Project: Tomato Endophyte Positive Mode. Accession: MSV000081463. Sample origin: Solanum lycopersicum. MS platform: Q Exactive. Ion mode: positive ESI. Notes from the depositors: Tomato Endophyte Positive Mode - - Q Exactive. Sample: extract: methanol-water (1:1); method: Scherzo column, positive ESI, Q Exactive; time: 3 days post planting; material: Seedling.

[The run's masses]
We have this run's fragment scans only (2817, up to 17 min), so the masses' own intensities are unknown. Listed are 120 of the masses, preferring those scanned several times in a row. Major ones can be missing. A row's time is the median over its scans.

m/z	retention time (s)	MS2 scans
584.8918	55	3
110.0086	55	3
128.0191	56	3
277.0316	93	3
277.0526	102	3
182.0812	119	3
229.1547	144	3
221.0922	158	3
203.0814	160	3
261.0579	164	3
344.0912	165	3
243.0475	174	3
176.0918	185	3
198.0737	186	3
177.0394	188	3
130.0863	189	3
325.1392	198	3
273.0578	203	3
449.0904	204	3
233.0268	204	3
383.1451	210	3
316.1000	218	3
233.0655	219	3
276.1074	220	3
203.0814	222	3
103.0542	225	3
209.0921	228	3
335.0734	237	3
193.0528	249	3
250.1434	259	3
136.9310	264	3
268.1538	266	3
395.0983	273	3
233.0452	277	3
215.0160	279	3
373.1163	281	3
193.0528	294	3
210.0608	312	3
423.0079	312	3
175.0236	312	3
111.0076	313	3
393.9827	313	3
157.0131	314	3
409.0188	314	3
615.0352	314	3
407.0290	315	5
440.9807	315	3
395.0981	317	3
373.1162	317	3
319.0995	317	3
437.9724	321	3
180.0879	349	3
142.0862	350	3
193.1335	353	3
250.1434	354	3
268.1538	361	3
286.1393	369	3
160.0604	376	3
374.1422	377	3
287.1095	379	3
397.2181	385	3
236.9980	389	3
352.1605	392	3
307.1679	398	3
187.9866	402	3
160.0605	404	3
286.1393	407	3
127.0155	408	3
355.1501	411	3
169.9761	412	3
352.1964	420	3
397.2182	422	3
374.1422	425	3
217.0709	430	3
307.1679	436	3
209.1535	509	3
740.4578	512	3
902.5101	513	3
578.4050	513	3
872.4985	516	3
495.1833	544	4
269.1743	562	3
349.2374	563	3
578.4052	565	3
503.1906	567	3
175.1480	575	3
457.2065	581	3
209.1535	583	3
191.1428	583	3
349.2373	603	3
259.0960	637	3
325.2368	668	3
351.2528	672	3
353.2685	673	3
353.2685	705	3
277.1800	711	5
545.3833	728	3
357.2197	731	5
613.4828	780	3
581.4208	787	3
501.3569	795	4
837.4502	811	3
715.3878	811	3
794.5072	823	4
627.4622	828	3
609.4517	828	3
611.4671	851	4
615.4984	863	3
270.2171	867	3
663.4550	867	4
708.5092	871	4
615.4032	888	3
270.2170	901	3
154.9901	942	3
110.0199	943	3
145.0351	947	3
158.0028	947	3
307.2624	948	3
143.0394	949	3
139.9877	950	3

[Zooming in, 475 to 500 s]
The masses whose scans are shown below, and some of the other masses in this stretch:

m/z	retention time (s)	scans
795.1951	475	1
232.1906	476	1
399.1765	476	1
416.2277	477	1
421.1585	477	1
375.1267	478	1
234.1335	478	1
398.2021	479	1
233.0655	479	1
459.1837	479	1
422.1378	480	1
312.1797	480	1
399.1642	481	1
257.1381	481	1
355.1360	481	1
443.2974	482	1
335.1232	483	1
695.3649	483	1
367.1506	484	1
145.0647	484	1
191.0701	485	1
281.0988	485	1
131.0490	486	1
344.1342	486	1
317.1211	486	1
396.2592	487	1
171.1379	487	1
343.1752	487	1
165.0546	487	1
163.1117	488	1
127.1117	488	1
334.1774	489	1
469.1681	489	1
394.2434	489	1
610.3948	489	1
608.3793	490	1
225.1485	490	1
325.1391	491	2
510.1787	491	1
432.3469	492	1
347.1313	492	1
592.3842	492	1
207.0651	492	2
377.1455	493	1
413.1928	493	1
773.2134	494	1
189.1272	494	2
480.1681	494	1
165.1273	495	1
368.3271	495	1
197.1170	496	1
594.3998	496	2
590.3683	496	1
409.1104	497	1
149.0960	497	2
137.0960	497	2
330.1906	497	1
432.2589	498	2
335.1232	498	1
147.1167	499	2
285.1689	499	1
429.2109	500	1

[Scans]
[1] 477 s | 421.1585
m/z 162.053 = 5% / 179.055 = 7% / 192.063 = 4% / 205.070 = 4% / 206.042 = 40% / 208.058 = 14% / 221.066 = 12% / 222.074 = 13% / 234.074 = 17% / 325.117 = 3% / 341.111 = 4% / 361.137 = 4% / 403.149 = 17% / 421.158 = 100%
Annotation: Tentative composition C18H26N2NaO8+.
Fragment ions: 162.053 C7H9NNaO2+ | 179.055 C6H11O6+ | 192.063 C8H11NNaO3+ | 205.070 C8H13O6+ | 206.042 C8H9NNaO4+ | 208.058 C8H11NNaO4+ | 221.066 C8H13O7+ | 222.074 C9H13NNaO4+ | 234.074 C10H13NNaO4+ | 325.117 C18H17N2O4+ | 361.137 C16H22N2NaO6+ loss of C2H4O2 | 403.149 C18H24N2NaO7+ loss of H2O | 421.158 C18H26N2NaO8+ precursor

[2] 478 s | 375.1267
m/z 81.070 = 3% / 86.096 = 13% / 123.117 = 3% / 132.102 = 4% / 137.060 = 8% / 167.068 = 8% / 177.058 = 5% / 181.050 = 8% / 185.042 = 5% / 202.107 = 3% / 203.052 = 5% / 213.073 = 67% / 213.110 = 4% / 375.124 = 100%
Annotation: Neutral losses: C6H10O5 to 213.073. Small ions: 132.102 C6H14NO2+, 86.096 C5H12N+.

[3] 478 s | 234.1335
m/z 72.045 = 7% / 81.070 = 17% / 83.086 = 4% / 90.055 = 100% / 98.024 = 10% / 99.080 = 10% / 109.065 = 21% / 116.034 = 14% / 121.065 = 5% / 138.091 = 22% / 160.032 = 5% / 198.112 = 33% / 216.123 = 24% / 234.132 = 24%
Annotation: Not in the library, but it fragments like pantothenic acid (CC(C)(CO)C(O)C(=O)NCCC(=O)O) offset by +14.0157 = +CH2. 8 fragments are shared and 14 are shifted. Ion C10H20NO5+, neutral C10H19NO5. The link is tentative.
Fragment ions: 72.045 C3H6NO+ | 81.070 C6H9+ | 83.086 C6H11+ | 90.055 C3H8NO2+ | 98.024 C4H4NO2+ | 99.080 C6H11O+ | 109.065 C7H9O+ | 116.034 C4H6NO3+ | 138.091 C8H12NO+ | 198.112 C10H16NO3+ loss of 2 H2O | 216.123 C10H18NO4+ loss of H2O | 234.132 C10H20NO5+ precursor

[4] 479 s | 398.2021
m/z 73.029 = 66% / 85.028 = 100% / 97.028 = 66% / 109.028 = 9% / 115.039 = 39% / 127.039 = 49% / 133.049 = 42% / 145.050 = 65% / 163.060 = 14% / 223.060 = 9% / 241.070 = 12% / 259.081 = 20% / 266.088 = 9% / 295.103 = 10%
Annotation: [M+NH4]+ of C16H28O10; a weak lead is C=C(C)CCOC1OC(COC2OCC(O)C(O)C2O)C(O)C(O)C1O or something close to it. Class: Fatty Acyls.
Structure candidates for C16H28O10 [M+NH4]+, most likely first: C=C(C)CCOC1OC(COC2OCC(O)C(O)C2O)C(O)C(O)C1O 0.08 | C=C(C)CCOC1OC(COC2OC(CO)C(O)C2O)C(O)C(O)C1O 0.05 | CCC=CCOC1OC(COC2OCC(O)C(O)C2O)C(O)C(O)C1O 0.05 | none of these 0.82
Fragment ions: 73.029 C3H5O2+ | 85.028 C4H5O2+ | 97.028 C5H5O2+ | 109.028 C6H5O2+ | 115.039 C5H7O3+ | 127.039 C6H7O3+ | 133.049 C5H9O4+ | 145.050 C6H9O4+ | 163.060 C6H11O5+ | 266.088 C9H16NO8+ | 295.103 C11H19O9+

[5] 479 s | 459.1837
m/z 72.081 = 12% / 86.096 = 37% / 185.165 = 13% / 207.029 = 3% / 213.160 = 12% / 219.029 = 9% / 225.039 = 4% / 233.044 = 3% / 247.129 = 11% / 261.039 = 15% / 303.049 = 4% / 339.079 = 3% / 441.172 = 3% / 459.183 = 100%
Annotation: Small ions: 86.096 C5H12N+, 72.081 C4H10N+.

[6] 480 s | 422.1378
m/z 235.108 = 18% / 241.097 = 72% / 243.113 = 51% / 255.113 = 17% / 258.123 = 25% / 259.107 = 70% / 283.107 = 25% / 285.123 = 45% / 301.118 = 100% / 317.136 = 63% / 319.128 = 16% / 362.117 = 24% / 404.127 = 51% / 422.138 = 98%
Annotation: The ion is C19H24N3O6S+.
Fragment ions: 235.108 C12H15N2O3+ | 241.097 C14H13N2O2+ | 243.113 C14H15N2O2+ | 255.113 C15H15N2O2+ | 258.123 C14H16N3O2+ | 259.107 C14H15N2O3+ | 283.107 C16H15N2O3+ | 285.123 C16H17N2O3+ | 301.118 C16H17N2O4+ | 317.136 C16H19N3O4+• | 319.128 C16H19N2O5+ | 362.117 C17H20N3O4S+ loss of C2H4O2 | 404.127 C19H22N3O5S+ loss of H2O | 422.138 C19H24N3O6S+ precursor

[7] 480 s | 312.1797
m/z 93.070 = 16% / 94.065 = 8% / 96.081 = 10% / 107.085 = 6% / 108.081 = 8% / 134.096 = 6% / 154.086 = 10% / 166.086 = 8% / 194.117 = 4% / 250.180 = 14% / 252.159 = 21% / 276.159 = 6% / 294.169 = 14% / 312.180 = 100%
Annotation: The ion is C16H26NO5+.
Fragment ions: 93.070 C7H9+ | 94.065 C6H8N+ | 96.081 C6H10N+ | 107.085 C8H11+ | 108.081 C7H10N+ | 134.096 C9H12N+ | 154.086 C8H12NO2+ | 166.086 C9H12NO2+ | 194.117 C11H16NO2+ | 250.180 C15H24NO2+ loss of CH2O3 | 252.159 C14H22NO3+ loss of C2H4O2 | 276.159 C16H22NO3+ loss of 2 H2O | 294.169 C16H24NO4+ loss of H2O | 312.180 C16H26NO5+ precursor

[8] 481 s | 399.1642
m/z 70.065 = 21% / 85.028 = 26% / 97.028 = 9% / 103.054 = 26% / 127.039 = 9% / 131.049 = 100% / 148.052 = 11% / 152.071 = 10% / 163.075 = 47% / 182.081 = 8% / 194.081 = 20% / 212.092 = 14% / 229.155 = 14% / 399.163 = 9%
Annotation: Small ions: 152.071 C8H10NO2+, 127.039 C6H7O3+, 103.054 C8H7+, 97.028 C5H5O2+, 85.028 C4H5O2+, 70.065 C4H8N+.

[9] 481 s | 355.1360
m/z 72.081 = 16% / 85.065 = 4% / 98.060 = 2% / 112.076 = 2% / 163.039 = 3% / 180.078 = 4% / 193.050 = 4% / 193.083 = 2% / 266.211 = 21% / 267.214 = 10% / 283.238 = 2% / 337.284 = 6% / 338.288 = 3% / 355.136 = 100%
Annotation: Tentative composition C13H19N6O6+. This ion alone may not settle the call.

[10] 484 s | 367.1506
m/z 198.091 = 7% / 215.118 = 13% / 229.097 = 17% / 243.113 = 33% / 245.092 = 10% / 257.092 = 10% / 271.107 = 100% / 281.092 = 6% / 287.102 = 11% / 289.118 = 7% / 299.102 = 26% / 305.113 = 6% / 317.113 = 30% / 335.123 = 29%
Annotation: C17H23N2O7+; most likely C17H22N2O7 as [M+H]+. No structure assigned.
Fragment ions: 198.091 C13H12NO+ | 215.118 C13H15N2O+ | 229.097 C13H13N2O2+ | 243.113 C14H15N2O2+ | 245.092 C13H13N2O3+ | 257.092 C14H13N2O3+ | 271.107 C15H15N2O3+ | 281.092 C16H13N2O3+ | 287.102 C15H15N2O4+ | 289.118 C15H17N2O4+ loss of C2H6O3 | 299.102 C16H15N2O4+ | 305.113 C15H17N2O5+ loss of C2H6O2 | 317.113 C16H17N2O5+ | 335.123 C16H19N2O6+ loss of CH4O

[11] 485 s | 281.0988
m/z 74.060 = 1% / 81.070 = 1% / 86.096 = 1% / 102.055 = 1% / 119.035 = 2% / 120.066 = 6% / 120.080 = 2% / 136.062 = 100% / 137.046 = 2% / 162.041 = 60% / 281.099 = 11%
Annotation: Tentatively 3-hydroxy-2-(7H-purin-6-ylcarbamoylamino)butanoic acid, CC(O)C(NC(=O)Nc1ncnc2nc[nH]c12)C(=O)O (C10H12N6O4, [M+H]+).
Structure candidates for C10H12N6O4 [M+H]+, most likely first: 3-hydroxy-2-(7H-purin-6-ylcarbamoylamino)butanoic acid, CC(O)C(NC(=O)Nc1ncnc2nc[nH]c12)C(=O)O 0.66 | none of these 0.34
Fragment ions: 120.066 C4H10NO3+ | 136.062 C5H6N5+ | 162.041 C6H4N5O+ | 281.099 C10H13N6O4+ precursor

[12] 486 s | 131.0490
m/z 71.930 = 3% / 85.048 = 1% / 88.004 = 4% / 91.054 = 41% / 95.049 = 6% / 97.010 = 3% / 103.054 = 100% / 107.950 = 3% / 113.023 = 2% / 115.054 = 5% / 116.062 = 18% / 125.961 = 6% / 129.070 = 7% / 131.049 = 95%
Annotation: The ion is C9H7O+. Class: Cinnamic acids and derivatives.
Fragment ions: 103.054 C8H7+ loss of CO | 131.049 C9H7O+ precursor

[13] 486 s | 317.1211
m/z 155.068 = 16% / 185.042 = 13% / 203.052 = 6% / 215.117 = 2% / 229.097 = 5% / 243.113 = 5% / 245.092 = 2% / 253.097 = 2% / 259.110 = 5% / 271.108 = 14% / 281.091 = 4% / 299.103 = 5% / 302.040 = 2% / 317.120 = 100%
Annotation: C12H22NaO8+; most likely C12H22O8 as [M+Na]+. No structure assigned.

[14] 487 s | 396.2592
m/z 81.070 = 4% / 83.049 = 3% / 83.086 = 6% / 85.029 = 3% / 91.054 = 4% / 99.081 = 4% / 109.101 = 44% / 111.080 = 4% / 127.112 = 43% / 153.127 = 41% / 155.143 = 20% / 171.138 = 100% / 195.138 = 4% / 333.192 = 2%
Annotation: C18H38NO8+ fits the precursor's mass; [M+NH4]+ of C18H34O8. Structure not assigned.
Fragment ions: 83.086 C6H11+ | 91.054 C7H7+ | 99.081 C6H11O+ | 109.101 C8H13+ | 127.112 C8H15O+ | 153.127 C10H17O+ | 155.143 C10H19O+ | 171.138 C10H19O2+

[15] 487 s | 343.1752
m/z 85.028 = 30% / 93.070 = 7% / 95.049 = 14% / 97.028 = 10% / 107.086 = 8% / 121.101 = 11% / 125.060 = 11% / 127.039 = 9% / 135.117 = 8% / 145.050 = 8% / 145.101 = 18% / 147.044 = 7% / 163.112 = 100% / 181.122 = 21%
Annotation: C17H27O7+; most likely C17H26O7 as [M+H]+. No structure assigned.
Structure candidates for C17H26O7 [M+H]+, most likely first: Jasmolone glucoside, CCC=CCC1=C(C)C(OC2OC(CO)C(O)C(O)C2O)CC1=O 0.13 | none of these 0.87
Fragment ions: 85.028 C4H5O2+ | 93.070 C7H9+ | 95.049 C6H7O+ | 97.028 C5H5O2+ | 107.086 C8H11+ | 121.101 C9H13+ | 125.060 C7H9O2+ | 127.039 C6H7O3+ | 135.117 C10H15+ | 145.050 C6H9O4+ | 145.101 C11H13+ | 147.044 C9H7O2+ | 163.112 C11H15O+ | 181.122 C11H17O2+

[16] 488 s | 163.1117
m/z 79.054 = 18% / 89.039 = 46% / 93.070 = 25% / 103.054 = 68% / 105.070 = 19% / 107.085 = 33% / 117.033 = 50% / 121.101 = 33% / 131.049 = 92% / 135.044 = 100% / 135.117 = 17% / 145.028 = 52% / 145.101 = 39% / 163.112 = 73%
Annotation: The ion is C11H15O+.
Fragment ions: 79.054 C6H7+ loss of C5H8O | 89.039 C7H5+ loss of C4H10O | 93.070 C7H9+ loss of C4H6O | 103.054 C8H7+ loss of C3H8O | 105.070 C8H9+ loss of C3H6O | 107.085 C8H11+ loss of C3H4O | 121.101 C9H13+ loss of C2H2O | 135.117 C10H15+ loss of CO | 145.101 C11H13+ loss of H2O | 163.112 C11H15O+ precursor

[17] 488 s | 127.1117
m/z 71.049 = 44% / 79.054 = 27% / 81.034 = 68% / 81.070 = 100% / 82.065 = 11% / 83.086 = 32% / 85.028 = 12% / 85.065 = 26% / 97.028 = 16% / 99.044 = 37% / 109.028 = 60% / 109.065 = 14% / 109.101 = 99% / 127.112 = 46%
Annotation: C8H15O+; most likely C8H14O as [M+H]+. No structure assigned. Class: Organooxygen compounds.
Structure candidates for C8H14O [M+H]+, most likely first: 6-octenal, CC=CCCCCC=O 0.19 | Cyclooctanone, O=C1CCCCCCC1 0.05 | 6-methylhept-5-enal, CC(C)=CCCCC=O 0.04 | 5-Octen-2-one, CCC=CCCC(C)=O 0.03 | none of these 0.69
Fragment ions: 71.049 C4H7O+ loss of C4H8 | 79.054 C6H7+ | 81.070 C6H9+ loss of C2H6O | 83.086 C6H11+ loss of C2H4O | 85.065 C5H9O+ loss of C3H6 | 109.101 C8H13+ loss of H2O | 127.112 C8H15O+ precursor

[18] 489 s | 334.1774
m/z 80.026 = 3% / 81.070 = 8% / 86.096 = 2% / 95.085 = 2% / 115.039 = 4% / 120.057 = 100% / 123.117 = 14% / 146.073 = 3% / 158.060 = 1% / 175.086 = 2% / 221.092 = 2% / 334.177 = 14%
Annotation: C16H29ClNO4+; most likely C16H28ClNO4 as [M+H]+. No structure assigned.
Structure candidates for C16H28ClNO4 [M+H]+, most likely first: CC1(C)CC(OC(=O)CCCC(=O)O)CC(C)(C)N1CCCl (in silico) 0.14 | none of these 0.86
Fragment ions: 81.070 C6H9+ | 120.057 C5H11ClN+ | 123.117 C9H15+ | 334.177 C16H29ClNO4+ precursor

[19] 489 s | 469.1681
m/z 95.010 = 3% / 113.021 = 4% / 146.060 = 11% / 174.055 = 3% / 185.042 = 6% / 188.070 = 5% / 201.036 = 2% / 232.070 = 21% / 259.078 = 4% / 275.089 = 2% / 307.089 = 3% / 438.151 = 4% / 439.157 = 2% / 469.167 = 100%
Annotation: [M+Na]+ of C20H30O11; a weak lead is COc1cc(C=CCO)cc(OC)c1OC(CO)COC1OC(CO)C(O)C(O)C1O or something close to it.
Fragment ions: 95.010 C3H4NaO2+ | 113.021 C3H6NaO3+ | 185.042 C6H10NaO5+ | 201.036 C6H10NaO6+ | 232.070 C11H13NaO4+• | 259.078 C9H16NaO7+ | 275.089 C13H16NaO5+ | 438.151 C19H27NaO10+• | 439.157 C19H28NaO10+ loss of CH2O | 469.167 C20H30NaO11+ precursor

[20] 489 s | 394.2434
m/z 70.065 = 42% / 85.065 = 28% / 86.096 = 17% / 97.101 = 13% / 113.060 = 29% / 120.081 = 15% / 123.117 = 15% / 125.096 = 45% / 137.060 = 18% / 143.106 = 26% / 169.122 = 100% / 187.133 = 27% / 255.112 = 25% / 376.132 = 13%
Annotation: Formula candidates: C18H36NO8+ 0.80. Assuming C18H36NO8+: fragments: 187.133 C10H19O3+, 169.122 C10H17O2+, 143.106 C8H15O2+, 137.060 C8H9O2+, 125.096 C8H13O+, 123.117 C9H15+, 113.060 C6H9O2+, 97.101 C7H13+, 85.065 C5H9O+.

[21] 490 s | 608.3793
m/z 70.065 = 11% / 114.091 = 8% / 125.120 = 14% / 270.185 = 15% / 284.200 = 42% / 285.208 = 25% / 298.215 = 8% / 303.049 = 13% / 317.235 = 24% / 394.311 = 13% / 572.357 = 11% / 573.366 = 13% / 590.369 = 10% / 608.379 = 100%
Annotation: Tentative composition C33H54NO9+. A better scan would help confirm this.
Fragment ions: 70.065 C4H8N+ | 114.091 C6H12NO+ | 270.185 C18H24NO+ | 284.200 C19H26NO+ | 285.208 C19H27NO+• | 303.049 C15H11O7+ | 317.235 C20H31NO2+• | 394.311 C27H40NO+ | 572.357 C33H50NO7+ loss of 2 H2O | 573.366 C33H51NO7+• | 590.369 C33H52NO8+ loss of H2O | 608.379 C33H54NO9+ precursor

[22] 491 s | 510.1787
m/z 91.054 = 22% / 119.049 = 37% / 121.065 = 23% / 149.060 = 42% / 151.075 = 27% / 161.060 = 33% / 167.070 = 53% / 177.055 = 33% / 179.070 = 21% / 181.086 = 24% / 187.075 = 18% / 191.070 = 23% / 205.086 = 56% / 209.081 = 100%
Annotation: Tentative composition C24H32NO9S+.
Fragment ions: 91.054 C7H7+ | 119.049 C8H7O+ | 121.065 C8H9O+ | 149.060 C9H9O2+ | 151.075 C9H11O2+ | 161.060 C10H9O2+ | 167.070 C9H11O3+ | 177.055 C10H9O3+ | 179.070 C10H11O3+ | 181.086 C10H13O3+ | 187.075 C12H11O2+ | 191.070 C11H11O3+ | 205.086 C12H13O3+ | 209.081 C11H13O4+

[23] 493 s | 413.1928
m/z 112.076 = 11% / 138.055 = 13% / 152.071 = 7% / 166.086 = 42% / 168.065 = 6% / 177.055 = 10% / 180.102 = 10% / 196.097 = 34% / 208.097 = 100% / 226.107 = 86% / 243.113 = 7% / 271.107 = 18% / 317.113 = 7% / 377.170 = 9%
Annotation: Small ions: 168.065 C8H10NO3+, 152.071 C8H10NO2+, 138.055 C7H8NO2+, 112.076 C6H10NO+.

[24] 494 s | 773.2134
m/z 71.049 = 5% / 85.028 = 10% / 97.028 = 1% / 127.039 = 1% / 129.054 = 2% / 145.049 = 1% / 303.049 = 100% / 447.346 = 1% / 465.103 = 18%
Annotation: C33H41O21+; most likely C33H40O21 as [M+H]+. No structure assigned. Class: Flavonoids.
Structure candidates for C33H40O21 [M+H]+, most likely first: CC1OC(OC2C(Oc3c(-c4ccc(O)c(O)c4)oc4cc(OC5OC(CO)C(O)C(O)C5O)cc(O)c4c3=O)OC(CO)C(O)C2O)C(O)C(O)C1O 0.08 | CC1OC(OCC2OC(Oc3c(-c4ccc(O)cc4)oc4cc(O)c(OC5OC(CO)C(O)C(O)C5O)c(O)c4c3=O)C(O)C(O)C2O)C(O)C(O)C1O 0.04 | CC1OC(OCC2OC(Oc3cc(O)c4c(=O)c(OC5OC(CO)C(O)C(O)C5O)c(-c5ccc(O)c(O)c5)oc4c3)C(O)C(O)C2O)C(O)C(O)C1O 0.03 | none of these 0.85
Fragment ions: 71.049 C4H7O+ | 85.028 C4H5O2+ | 303.049 C15H11O7+ | 465.103 C21H21O12+

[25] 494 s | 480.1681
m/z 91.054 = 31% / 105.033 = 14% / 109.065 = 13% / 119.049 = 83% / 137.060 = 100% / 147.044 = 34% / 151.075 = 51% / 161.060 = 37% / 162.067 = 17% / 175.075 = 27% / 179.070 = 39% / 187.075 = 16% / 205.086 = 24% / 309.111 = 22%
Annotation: Tentative composition C23H30NO8S+.
Fragment ions: 91.054 C7H7+ | 105.033 C7H5O+ | 109.065 C7H9O+ | 119.049 C8H7O+ | 137.060 C8H9O2+ | 147.044 C9H7O2+ | 151.075 C9H11O2+ | 161.060 C10H9O2+ | 162.067 C10H10O2+• | 175.075 C11H11O2+ | 179.070 C10H11O3+ | 187.075 C12H11O2+ | 205.086 C12H13O3+ | 309.111 C19H17O4+

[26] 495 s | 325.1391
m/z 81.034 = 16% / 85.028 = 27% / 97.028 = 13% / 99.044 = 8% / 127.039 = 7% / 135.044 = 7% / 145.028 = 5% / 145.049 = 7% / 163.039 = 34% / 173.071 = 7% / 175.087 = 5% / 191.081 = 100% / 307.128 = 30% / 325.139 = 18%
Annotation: Likely Quinoxalinedione + 2Methyl +, Cc1cc2[nH]c(=O)c(=O)n(CC(O)C(O)C(O)CO)c2cc1C (C15H20N2O6, [M+H]+). Class: Diazanaphthalenes.
Structure candidates for C15H20N2O6 [M+H]+, most likely first: Quinoxalinedione + 2Methyl +, Cc1cc2[nH]c(=O)c(=O)n(CC(O)C(O)C(O)CO)c2cc1C 0.77 | none of these 0.23
Fragment ions: 81.034 C5H5O+ | 85.028 C4H5O2+ | 97.028 C5H5O2+ | 99.044 C5H7O2+ | 127.039 C6H7O3+ | 135.044 C8H7O2+ | 145.028 C9H5O2+ | 145.049 C6H9O4+ | 163.039 C9H7O3+ | 173.071 C10H9N2O+ | 175.087 C10H11N2O+ | 191.081 C10H11N2O2+ (*n1c(=O)c(=O)[nH]c2cc(C)c(C)cc21) | 307.128 C15H19N2O5+ loss of H2O | 325.139 C15H21N2O6+ precursor

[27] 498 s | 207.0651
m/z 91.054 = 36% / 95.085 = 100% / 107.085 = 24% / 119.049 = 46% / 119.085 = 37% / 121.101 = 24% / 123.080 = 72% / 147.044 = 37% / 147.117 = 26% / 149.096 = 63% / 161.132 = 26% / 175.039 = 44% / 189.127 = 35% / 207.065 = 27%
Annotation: The ion is C11H11O4+.
Fragment ions: 91.054 C7H7+ | 107.085 C8H11+ loss of C3O4 | 119.049 C8H7O+ loss of C3H4O3 | 119.085 C9H11+ loss of C2O4 | 123.080 C8H11O+ loss of C3O3 | 147.044 C9H7O2+ loss of C2H4O2 | 175.039 C10H7O3+ loss of CH4O | 207.065 C11H11O4+ precursor

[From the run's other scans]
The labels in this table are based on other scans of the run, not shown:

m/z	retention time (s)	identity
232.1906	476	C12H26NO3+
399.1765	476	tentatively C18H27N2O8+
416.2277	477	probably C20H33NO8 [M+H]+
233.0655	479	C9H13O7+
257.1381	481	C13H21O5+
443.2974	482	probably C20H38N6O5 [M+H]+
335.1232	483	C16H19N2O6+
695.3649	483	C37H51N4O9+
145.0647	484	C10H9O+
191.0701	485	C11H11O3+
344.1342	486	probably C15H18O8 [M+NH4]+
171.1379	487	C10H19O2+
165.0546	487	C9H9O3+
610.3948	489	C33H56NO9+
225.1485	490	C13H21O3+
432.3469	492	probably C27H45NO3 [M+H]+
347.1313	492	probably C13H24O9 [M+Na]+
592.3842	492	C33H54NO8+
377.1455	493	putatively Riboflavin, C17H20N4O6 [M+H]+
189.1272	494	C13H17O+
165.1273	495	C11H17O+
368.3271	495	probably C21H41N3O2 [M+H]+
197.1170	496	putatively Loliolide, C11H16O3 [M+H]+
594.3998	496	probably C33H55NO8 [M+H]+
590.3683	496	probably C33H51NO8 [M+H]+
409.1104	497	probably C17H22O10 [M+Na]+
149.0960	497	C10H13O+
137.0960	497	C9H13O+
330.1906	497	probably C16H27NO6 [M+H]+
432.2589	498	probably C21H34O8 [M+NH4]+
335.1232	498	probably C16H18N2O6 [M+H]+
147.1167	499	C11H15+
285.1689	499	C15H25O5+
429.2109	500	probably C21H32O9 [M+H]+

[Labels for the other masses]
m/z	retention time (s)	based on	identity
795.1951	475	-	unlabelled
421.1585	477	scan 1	tentatively C18H26N2NaO8+
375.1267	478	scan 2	unlabelled
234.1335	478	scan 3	C10H20NO5+
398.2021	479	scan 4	tentatively C=C(C)CCOC1OC(COC2OCC(O)C(O)C2O)C(O)C(O)C1O or an isomer, C16H28O10 [M+NH4]+
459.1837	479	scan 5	unlabelled
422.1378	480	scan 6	C19H24N3O6S+
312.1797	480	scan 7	C16H26NO5+
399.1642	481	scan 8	unlabelled
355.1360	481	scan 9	tentatively C13H19N6O6+
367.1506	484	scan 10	probably C17H22N2O7 [M+H]+
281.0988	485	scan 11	tentatively 3-hydroxy-2-(7H-purin-6-ylcarbamoylamino)butanoic acid, C10H12N6O4 [M+H]+
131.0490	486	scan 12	C9H7O+
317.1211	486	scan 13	probably C12H22O8 [M+Na]+
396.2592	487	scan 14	probably C18H34O8 [M+NH4]+
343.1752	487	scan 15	probably C17H26O7 [M+H]+
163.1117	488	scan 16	C11H15O+
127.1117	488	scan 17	probably C8H14O [M+H]+
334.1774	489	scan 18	probably C16H28ClNO4 [M+H]+
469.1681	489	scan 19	tentatively COc1cc(C=CCO)cc(OC)c1OC(CO)COC1OC(CO)C(O)C(O)C1O or an isomer, C20H30O11 [M+Na]+
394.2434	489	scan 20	unlabelled
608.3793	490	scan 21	tentatively C33H54NO9+
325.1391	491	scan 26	likely Quinoxalinedione + 2Methyl +, C15H20N2O6 [M+H]+
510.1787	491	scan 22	tentatively C24H32NO9S+
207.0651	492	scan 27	C11H11O4+
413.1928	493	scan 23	unlabelled
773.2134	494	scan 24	probably C33H40O21 [M+H]+
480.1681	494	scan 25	tentatively C23H30NO8S+